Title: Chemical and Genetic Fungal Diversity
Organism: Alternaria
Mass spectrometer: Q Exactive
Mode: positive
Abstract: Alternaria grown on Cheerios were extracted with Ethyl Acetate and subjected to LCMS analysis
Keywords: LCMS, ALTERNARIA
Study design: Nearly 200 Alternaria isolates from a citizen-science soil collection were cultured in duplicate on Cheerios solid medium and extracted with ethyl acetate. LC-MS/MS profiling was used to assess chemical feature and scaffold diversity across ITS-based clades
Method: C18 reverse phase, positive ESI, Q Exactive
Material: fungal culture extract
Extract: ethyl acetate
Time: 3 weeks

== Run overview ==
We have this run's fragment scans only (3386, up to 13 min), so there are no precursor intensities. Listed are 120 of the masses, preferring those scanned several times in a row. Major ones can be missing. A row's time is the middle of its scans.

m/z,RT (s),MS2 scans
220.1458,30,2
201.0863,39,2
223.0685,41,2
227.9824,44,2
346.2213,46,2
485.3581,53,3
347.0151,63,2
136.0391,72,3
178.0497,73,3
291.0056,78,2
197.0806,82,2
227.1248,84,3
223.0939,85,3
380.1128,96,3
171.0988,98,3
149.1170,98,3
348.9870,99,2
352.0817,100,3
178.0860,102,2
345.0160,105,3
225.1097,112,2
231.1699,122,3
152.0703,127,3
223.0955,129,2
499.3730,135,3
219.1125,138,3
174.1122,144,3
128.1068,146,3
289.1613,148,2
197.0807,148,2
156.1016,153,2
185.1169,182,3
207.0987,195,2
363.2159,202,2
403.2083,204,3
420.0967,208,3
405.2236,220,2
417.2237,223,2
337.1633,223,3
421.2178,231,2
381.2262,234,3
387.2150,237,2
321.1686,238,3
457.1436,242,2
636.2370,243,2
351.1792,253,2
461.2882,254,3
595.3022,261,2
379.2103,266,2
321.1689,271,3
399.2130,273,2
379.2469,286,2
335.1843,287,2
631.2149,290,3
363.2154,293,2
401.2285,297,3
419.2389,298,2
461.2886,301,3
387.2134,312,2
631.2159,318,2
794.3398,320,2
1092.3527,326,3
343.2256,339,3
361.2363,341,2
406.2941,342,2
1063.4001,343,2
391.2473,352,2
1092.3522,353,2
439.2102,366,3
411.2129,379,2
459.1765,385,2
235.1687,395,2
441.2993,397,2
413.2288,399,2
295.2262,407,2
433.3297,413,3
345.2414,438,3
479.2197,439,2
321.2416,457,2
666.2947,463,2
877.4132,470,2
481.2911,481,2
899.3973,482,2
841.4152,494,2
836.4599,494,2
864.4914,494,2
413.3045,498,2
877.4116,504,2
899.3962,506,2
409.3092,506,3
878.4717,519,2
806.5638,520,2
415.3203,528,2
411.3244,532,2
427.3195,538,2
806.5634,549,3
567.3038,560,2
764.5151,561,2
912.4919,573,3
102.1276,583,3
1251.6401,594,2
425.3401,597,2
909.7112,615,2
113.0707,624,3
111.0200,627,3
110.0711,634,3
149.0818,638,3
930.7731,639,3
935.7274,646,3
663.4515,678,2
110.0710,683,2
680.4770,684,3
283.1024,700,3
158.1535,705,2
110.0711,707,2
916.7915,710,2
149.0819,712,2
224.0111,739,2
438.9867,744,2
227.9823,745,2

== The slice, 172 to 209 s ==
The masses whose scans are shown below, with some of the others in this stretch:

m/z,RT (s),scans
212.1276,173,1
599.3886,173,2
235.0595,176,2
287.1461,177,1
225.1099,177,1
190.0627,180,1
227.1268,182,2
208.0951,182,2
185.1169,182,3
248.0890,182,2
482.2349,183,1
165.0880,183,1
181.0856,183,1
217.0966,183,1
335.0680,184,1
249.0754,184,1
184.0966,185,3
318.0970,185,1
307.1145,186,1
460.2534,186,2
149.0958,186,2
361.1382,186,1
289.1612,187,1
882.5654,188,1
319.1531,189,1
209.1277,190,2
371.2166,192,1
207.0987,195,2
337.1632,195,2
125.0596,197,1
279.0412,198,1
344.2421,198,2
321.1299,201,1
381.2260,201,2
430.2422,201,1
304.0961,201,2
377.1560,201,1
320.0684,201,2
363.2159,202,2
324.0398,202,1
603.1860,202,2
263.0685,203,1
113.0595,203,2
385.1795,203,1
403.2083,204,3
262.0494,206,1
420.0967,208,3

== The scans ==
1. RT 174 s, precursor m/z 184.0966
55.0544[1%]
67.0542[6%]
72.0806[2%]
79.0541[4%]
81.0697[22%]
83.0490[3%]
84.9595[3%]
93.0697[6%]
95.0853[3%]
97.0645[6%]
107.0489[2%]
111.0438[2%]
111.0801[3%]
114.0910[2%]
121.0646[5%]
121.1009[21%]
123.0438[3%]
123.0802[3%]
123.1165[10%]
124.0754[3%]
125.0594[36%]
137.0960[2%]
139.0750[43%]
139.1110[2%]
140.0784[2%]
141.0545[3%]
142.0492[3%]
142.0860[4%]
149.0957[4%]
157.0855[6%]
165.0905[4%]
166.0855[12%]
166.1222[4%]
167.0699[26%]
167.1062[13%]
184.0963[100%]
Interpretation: Ion formula C9H14NO3+; adduct and structure open.
Peak formulas, by exact mass: 184.0963 C9H14NO3+ precursor | 167.0699 C9H11O3+ loss of NH3 | 166.0855 C9H12NO2+ loss of H2O | 157.0855 C8H13O3+ loss of HCN | 142.0860 C7H12NO2+ loss of C2H2O | 142.0492 C6H8NO3+ loss of C3H6 | 141.0545 C7H9O3+ loss of C2H5N | 139.0750 C8H11O2+ loss of CH3NO | 125.0594 C7H9O2+ loss of C2H5NO | 124.0754 C7H10NO+ loss of C2H4O2 | 123.0802 C8H11O+ loss of CH3NO2 | 123.0438 C7H7O2+ loss of C2H7NO | 121.0646 C8H9O+ loss of CH5NO2 | 111.0801 C7H11O+ loss of C2H3NO2 | 111.0438 C6H7O2+ loss of C3H7NO | 107.0489 C7H7O+ loss of C2H7NO2 | 97.0645 C6H9O+ loss of C3H5NO2 | 95.0853 C7H11+ loss of C2H3NO3 | 93.0697 C7H9+ loss of C2H5NO3 | 83.0490 C5H7O+ | 81.0697 C6H9+ | 79.0541 C6H7+ | 72.0806 C4H10N+ | 67.0542 C5H7+

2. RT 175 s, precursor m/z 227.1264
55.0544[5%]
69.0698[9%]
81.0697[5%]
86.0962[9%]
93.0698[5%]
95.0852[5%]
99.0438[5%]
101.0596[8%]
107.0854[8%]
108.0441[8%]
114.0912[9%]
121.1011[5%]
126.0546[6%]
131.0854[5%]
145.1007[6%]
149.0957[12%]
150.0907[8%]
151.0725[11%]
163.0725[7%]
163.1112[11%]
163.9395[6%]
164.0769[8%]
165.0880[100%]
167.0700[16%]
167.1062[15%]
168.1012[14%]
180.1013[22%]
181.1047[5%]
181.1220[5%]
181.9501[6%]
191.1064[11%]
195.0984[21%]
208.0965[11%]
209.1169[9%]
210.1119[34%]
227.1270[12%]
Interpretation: Ion formula C12H19O4+; adduct and structure open. This scan alone may not settle the call. Some main peaks are unassigned, so the spectrum may be mixed.

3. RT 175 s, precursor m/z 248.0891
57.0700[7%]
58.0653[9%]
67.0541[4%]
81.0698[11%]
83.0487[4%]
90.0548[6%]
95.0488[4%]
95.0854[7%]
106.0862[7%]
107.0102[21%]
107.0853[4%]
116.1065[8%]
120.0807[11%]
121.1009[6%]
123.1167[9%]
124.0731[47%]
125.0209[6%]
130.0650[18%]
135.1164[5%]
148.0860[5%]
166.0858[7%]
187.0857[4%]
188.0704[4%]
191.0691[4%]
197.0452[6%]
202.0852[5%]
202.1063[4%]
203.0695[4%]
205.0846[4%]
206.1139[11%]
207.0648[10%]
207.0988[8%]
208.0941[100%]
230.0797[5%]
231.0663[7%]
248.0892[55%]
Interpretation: Best ion formula, uncertain: C11H15NNaO4+. This scan alone may not settle the call.
Peak formulas, by exact mass: 248.0892 C11H15NNaO4+ precursor | 207.0648 C11H11O4+ | 188.0704 C11H10NO2+ | 166.0858 C9H12NO2+ loss of C2H3NaO2 | 135.1164 C10H15+ | 130.0650 C9H8N+ | 125.0209 C4H6NaO3+ | 124.0731 C5H11NNaO+ | 123.1167 C9H15+ | 121.1009 C9H13+ | 120.0807 C8H10N+ | 107.0853 C8H11+ | 107.0102 C4H4NaO2+ | 106.0862 C4H12NO2+ | 95.0854 C7H11+ | 95.0488 C6H7O+ | 90.0548 C3H8NO2+ | 83.0487 C5H7O+ | 81.0698 C6H9+ | 67.0541 C5H7+ | 58.0653 C3H8N+ | 57.0700 C4H9+

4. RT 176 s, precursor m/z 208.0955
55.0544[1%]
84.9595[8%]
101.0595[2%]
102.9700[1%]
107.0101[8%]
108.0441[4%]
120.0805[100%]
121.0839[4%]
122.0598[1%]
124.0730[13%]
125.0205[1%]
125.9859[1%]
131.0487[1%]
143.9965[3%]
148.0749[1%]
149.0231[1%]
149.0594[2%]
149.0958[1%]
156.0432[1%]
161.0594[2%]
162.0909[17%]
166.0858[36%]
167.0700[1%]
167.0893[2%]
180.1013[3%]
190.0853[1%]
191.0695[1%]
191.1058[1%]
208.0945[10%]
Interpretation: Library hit: N-acetylphenylalanine; C11H13NO3; [M+H]+; C(=O)(O)C(Cc1ccccc1)NC(C)=O.
Peak formulas, by exact mass: 208.0945 C11H14NO3+ precursor | 166.0858 C9H12NO2+ loss of C2H2O | 162.0909 C10H12NO+ loss of CH2O2 | 149.0594 C9H9O2+ from *C(Cc1ccccc1)C(=O)O | 131.0487 C9H7O+ loss of C2H7NO2 | 120.0805 C8H10N+ phenylalanine immonium

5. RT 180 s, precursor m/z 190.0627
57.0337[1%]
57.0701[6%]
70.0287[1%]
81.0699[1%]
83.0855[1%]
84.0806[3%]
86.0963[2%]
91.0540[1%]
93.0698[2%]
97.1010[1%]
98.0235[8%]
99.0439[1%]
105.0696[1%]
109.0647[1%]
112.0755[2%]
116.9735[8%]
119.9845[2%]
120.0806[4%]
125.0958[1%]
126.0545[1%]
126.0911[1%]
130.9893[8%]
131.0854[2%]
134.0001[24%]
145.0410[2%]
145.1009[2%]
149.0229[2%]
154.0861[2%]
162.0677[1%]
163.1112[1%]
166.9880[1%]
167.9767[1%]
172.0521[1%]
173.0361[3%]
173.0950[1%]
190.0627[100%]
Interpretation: Likely formula C8H12ClNO2 ([M+H]+, ion C8H13ClNO2+).
Peak formulas, by exact mass: 190.0627 C8H13ClNO2+ precursor | 173.0361 C8H10ClO2+ loss of NH3 | 154.0861 C8H12NO2+ loss of HCl | 145.0410 C7H10ClO+ loss of CH3NO | 134.0001 C4H5ClNO2+ loss of C4H8 | 130.9893 C5H4ClO2+ loss of C3H9N | 120.0806 C8H10N+ | 119.9845 C3H3ClNO2+ loss of C5H10 | 116.9735 C4H2ClO2+ loss of C4H11N | 112.0755 C6H10NO+ loss of C2H3ClO | 98.0235 C4H4NO2+ loss of C4H9Cl | 93.0698 C7H9+ loss of CH4ClNO2 | 86.0963 C5H12N+ | 84.0806 C5H10N+ | 70.0287 C3H4NO+ | 57.0701 C4H9+ | 57.0337 C3H5O+

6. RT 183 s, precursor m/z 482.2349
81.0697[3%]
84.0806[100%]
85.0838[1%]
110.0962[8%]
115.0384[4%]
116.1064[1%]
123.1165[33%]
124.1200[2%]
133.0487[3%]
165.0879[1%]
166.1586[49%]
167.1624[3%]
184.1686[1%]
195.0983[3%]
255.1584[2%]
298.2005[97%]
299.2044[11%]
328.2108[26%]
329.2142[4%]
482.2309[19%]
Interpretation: Likely formula C22H37NO9 ([M+Na]+, ion C22H37NNaO9+). Another ion of the same compound would help confirm this.
Peak formulas, by exact mass: 482.2309 C22H37NNaO9+ precursor | 328.2108 C17H30NO5+ | 298.2005 C16H28NO4+ | 166.1586 C11H20N+ | 123.1165 C9H15+ | 110.0962 C7H12N+ | 84.0806 C5H10N+

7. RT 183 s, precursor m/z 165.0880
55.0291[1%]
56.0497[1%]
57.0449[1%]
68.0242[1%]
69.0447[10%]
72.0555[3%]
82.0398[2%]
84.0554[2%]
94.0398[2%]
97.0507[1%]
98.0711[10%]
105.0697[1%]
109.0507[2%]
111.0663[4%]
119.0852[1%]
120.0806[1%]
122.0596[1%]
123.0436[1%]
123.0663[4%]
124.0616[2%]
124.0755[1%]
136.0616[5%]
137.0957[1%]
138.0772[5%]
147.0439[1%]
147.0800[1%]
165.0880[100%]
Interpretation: Likely formula C6H8N6 ([M+H]+, ion C6H9N6+).
Peak formulas, by exact mass: 165.0880 C6H9N6+ precursor | 138.0772 C5H8N5+ loss of HCN | 136.0616 C5H6N5+ loss of CH3N | 123.0663 C5H7N4+ loss of CH2N2 | 111.0663 C4H7N4+ loss of C2H2N2 | 109.0507 C4H5N4+ loss of C2H4N2 | 98.0711 C4H8N3+ loss of C2HN3 | 94.0398 C4H4N3+ loss of C2H5N3 | 84.0554 C3H6N3+ loss of C3H3N3 | 82.0398 C3H4N3+ loss of C3H5N3 | 69.0447 C3H5N2+ loss of C3H4N4 | 57.0449 C2H5N2+ | 56.0497 C3H6N+ | 55.0291 C2H3N2+

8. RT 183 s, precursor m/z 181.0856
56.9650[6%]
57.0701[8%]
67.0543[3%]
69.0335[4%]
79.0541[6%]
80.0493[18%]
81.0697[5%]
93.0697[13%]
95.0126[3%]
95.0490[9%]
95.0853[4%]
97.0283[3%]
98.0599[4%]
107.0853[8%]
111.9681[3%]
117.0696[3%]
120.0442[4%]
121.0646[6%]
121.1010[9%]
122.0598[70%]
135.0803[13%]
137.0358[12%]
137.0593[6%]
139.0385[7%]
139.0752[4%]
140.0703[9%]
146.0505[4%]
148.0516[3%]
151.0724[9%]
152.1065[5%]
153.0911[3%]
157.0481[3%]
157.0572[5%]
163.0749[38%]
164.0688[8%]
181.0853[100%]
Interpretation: Best ion formula, uncertain: C10H13O3+.

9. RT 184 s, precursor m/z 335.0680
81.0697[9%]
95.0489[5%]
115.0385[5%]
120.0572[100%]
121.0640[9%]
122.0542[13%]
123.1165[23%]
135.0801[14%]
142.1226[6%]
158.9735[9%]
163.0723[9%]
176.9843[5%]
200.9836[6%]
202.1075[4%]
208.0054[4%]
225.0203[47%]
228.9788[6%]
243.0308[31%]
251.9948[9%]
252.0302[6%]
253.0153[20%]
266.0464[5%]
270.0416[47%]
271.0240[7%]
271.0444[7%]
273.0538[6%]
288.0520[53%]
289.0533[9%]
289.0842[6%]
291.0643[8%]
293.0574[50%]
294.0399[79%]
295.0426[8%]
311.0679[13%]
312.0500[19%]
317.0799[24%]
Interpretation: Neutral losses: C2H2O to 293.0574. By mass alone: 135.0801 C9H11O+, 123.1165 C9H15+, 115.0385 C5H7O3+, 95.0489 C6H7O+, 81.0697 C6H9+.

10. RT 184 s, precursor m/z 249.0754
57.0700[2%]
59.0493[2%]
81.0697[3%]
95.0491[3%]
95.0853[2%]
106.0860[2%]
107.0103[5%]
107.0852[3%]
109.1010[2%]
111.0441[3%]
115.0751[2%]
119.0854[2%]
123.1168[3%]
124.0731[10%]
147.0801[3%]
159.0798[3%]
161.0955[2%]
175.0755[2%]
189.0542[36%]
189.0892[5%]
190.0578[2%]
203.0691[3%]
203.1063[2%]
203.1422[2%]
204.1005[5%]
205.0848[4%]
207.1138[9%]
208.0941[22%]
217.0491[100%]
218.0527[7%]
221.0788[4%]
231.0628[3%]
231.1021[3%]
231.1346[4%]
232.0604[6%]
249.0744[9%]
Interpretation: Likely formula C13H12O5 ([M+H]+, ion C13H13O5+).
Peak formulas, by exact mass: 249.0744 C13H13O5+ precursor | 217.0491 C12H9O4+ loss of CH4O | 189.0542 C11H9O3+ loss of C2H4O2

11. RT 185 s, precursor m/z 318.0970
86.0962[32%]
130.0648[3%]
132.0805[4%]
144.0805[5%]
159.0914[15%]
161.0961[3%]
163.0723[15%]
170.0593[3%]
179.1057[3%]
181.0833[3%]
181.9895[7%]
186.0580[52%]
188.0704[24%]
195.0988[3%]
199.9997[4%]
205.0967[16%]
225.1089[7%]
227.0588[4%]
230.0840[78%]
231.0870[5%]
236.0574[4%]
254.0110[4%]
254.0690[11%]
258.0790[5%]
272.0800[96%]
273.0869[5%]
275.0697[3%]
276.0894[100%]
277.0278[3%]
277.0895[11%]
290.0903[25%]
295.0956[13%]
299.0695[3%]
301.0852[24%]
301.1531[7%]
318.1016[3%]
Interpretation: Best ion formula, uncertain: C16H16NO6+. This scan alone may not settle the call. Some main peaks are unassigned, so the spectrum may be mixed.

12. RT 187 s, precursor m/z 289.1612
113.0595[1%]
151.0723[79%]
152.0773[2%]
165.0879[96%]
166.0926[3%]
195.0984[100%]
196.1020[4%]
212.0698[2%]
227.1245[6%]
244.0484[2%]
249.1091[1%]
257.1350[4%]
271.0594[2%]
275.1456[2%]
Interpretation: [M+H]+ of C10H20N6O4; best candidate, uncertain: COCN(CO)c1nc(N)nc(N(COC)COC)n1. Likely class: Organooxygen compounds.
Possible structures for C10H20N6O4 [M+H]+ (probability): 50% COCN(CO)c1nc(N)nc(N(COC)COC)n1 | 13% COCNc1nc(NCOC)nc(N(CO)COC)n1 | 37% something else
Peak formulas, by exact mass: 257.1350 C9H17N6O3+ loss of CH4O | 227.1245 C8H15N6O2+ loss of C2H6O2 | 195.0984 C7H11N6O+

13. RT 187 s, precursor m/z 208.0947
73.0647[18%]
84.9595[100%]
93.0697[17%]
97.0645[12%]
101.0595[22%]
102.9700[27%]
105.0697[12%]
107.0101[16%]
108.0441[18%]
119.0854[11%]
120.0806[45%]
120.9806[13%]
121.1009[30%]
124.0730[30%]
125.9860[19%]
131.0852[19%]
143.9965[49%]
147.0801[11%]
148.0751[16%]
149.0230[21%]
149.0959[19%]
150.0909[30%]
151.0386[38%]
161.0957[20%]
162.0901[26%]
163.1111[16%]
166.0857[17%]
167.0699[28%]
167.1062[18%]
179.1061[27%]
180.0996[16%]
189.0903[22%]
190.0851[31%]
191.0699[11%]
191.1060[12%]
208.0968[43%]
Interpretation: Best ion formula, uncertain: C9H15NNaO3+. Another ion of the same compound would help confirm this.

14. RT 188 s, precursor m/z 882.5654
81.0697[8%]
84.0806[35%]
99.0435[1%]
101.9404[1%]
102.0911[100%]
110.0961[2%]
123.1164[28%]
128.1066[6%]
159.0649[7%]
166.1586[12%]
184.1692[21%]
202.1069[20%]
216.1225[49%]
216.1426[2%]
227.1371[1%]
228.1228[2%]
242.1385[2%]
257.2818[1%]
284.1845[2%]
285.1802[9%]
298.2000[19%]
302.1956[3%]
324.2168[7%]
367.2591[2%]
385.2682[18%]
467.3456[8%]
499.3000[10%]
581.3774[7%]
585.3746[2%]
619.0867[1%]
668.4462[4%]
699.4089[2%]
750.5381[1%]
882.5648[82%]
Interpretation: By mass alone: 166.1586 C11H20N+, 159.0649 C7H11O4+, 128.1066 C7H14NO+, 123.1164 C9H15+, 102.0911 C5H12NO+, 84.0806 C5H10N+, 81.0697 C6H9+.

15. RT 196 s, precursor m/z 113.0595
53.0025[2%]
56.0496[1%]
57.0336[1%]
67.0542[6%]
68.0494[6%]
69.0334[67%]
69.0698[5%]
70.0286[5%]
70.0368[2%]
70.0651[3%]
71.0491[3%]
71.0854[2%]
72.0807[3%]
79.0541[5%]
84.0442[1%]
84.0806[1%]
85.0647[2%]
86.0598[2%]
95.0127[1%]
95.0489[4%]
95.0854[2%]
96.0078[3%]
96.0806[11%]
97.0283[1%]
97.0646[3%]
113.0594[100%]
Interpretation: [M+H-H2O]+ of C6H10O3; best candidate, uncertain: (Hydroxyethyl)methacrylate, C=C(C)C(=O)OCCO.
Possible structures for C6H10O3 [M+H-H2O]+ (probability): 67% (Hydroxyethyl)methacrylate, C=C(C)C(=O)OCCO | 33% something else
Peak formulas, by exact mass: 113.0594 C6H9O2+ precursor | 95.0489 C6H7O+ loss of H2O | 71.0491 C4H7O+ loss of C2H2O | 69.0698 C5H9+ loss of CO2 | 69.0334 C4H5O+ loss of C2H4O | 67.0542 C5H7+ loss of CH2O2

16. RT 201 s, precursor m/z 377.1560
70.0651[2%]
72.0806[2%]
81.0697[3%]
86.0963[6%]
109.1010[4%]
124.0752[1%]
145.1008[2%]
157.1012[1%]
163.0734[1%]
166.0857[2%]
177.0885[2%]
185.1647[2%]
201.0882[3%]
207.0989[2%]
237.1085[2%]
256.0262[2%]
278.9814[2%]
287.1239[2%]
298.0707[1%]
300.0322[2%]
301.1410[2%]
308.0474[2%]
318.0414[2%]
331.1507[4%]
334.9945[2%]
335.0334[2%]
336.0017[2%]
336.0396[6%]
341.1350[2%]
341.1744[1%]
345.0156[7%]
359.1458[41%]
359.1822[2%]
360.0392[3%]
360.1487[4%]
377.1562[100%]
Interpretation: Neutral losses: H2O to 359.1458. By mass alone: 109.1010 C8H13+, 86.0963 C5H12N+, 81.0697 C6H9+, 70.0651 C4H8N+.

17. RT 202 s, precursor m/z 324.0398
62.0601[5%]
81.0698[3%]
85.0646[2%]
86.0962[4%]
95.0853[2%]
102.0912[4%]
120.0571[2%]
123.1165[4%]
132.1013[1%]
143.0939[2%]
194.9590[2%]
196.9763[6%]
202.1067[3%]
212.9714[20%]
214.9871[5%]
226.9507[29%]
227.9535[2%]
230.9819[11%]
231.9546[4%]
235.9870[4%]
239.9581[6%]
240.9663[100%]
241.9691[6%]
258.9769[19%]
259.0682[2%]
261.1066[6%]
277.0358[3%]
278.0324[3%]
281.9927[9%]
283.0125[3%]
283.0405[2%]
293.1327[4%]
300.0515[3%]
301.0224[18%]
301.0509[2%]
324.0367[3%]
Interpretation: Candidate ion formulas, none certain: C12H16Cl2NO5+, score 0.14.

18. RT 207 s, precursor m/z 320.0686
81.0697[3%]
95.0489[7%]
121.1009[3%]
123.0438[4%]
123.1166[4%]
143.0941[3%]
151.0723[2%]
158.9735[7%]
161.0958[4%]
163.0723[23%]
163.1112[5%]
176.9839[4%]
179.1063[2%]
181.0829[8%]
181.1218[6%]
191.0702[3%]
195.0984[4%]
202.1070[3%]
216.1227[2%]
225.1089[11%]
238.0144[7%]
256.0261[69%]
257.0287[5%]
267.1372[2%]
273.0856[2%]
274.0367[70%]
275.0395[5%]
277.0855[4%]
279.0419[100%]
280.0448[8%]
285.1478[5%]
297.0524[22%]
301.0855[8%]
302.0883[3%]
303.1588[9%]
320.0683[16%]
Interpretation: By mass alone: 95.0489 C6H7O+.

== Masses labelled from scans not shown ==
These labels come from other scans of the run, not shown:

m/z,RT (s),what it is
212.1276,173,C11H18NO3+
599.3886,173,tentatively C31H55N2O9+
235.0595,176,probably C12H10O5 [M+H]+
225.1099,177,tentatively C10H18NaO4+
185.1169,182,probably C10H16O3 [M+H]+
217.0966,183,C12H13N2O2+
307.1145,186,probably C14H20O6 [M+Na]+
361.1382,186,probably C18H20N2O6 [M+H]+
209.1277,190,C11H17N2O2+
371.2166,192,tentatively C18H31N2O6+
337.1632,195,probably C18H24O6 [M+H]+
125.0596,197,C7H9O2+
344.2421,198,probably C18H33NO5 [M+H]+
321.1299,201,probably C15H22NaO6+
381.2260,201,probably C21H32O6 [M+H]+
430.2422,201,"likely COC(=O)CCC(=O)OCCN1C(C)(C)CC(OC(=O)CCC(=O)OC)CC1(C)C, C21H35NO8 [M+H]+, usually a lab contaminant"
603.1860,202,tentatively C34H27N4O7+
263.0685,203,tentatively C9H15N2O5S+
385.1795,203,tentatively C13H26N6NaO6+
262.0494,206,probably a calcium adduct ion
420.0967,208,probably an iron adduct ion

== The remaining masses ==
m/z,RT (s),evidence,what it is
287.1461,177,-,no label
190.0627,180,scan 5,probably C8H12ClNO2 [M+H]+
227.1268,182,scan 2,probably C12H19O4+ (the spectrum may be mixed)
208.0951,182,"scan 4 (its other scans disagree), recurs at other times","putatively N-acetylphenylalanine, C11H13NO3 [M+H]+ (perhaps background, or a peak's tail)"
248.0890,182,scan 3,tentatively C11H15NNaO4+
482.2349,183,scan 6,probably C22H37NO9 [M+Na]+
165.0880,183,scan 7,probably C6H8N6 [M+H]+
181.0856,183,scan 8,tentatively C10H13O3+
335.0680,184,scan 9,no label
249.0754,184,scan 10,probably C13H12O5 [M+H]+
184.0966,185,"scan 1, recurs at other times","C9H14NO3+ (perhaps background, or a peak's tail)"
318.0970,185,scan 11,tentatively C16H16NO6+ (the spectrum may be mixed)
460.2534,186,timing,probably [M+H]+ of the molecule that gives 482.2349 (C22H37NO9)
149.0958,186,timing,probably [M+H-2H2O]+ of the molecule that gives 185.1169 (C10H16O3)
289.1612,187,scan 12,"tentatively COCN(CO)c1nc(N)nc(N(COC)COC)n1, C10H20N6O4 [M+H]+, usually a lab contaminant"
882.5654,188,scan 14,no label
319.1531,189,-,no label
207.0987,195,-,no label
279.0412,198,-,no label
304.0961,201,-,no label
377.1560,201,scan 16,no label
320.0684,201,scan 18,no label
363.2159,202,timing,probably [M+H-H2O]+ of the molecule that gives 381.2260 (C21H32O6)
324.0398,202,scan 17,no label
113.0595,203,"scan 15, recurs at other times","tentatively (Hydroxyethyl)methacrylate, C6H10O3 [M+H-H2O]+, usually a lab contaminant (perhaps background, or a peak's tail)"
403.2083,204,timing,probably [M+Na]+ of the molecule that gives 381.2260 (C21H32O6)

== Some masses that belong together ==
- At 182 s, 2 masses probably come from one molecule, C10H16O3: 185.1169 [M+H]+ and 149.0958 [M+H-2H2O]+.
- At 183 s, 2 masses probably come from one molecule, C22H37NO9: 482.2349 [M+Na]+ and 460.2534 [M+H]+.
- At 201 s, 3 masses probably come from one molecule, C21H32O6: 381.2260 [M+H]+, 403.2083 [M+Na]+ and 363.2159 [M+H-H2O]+.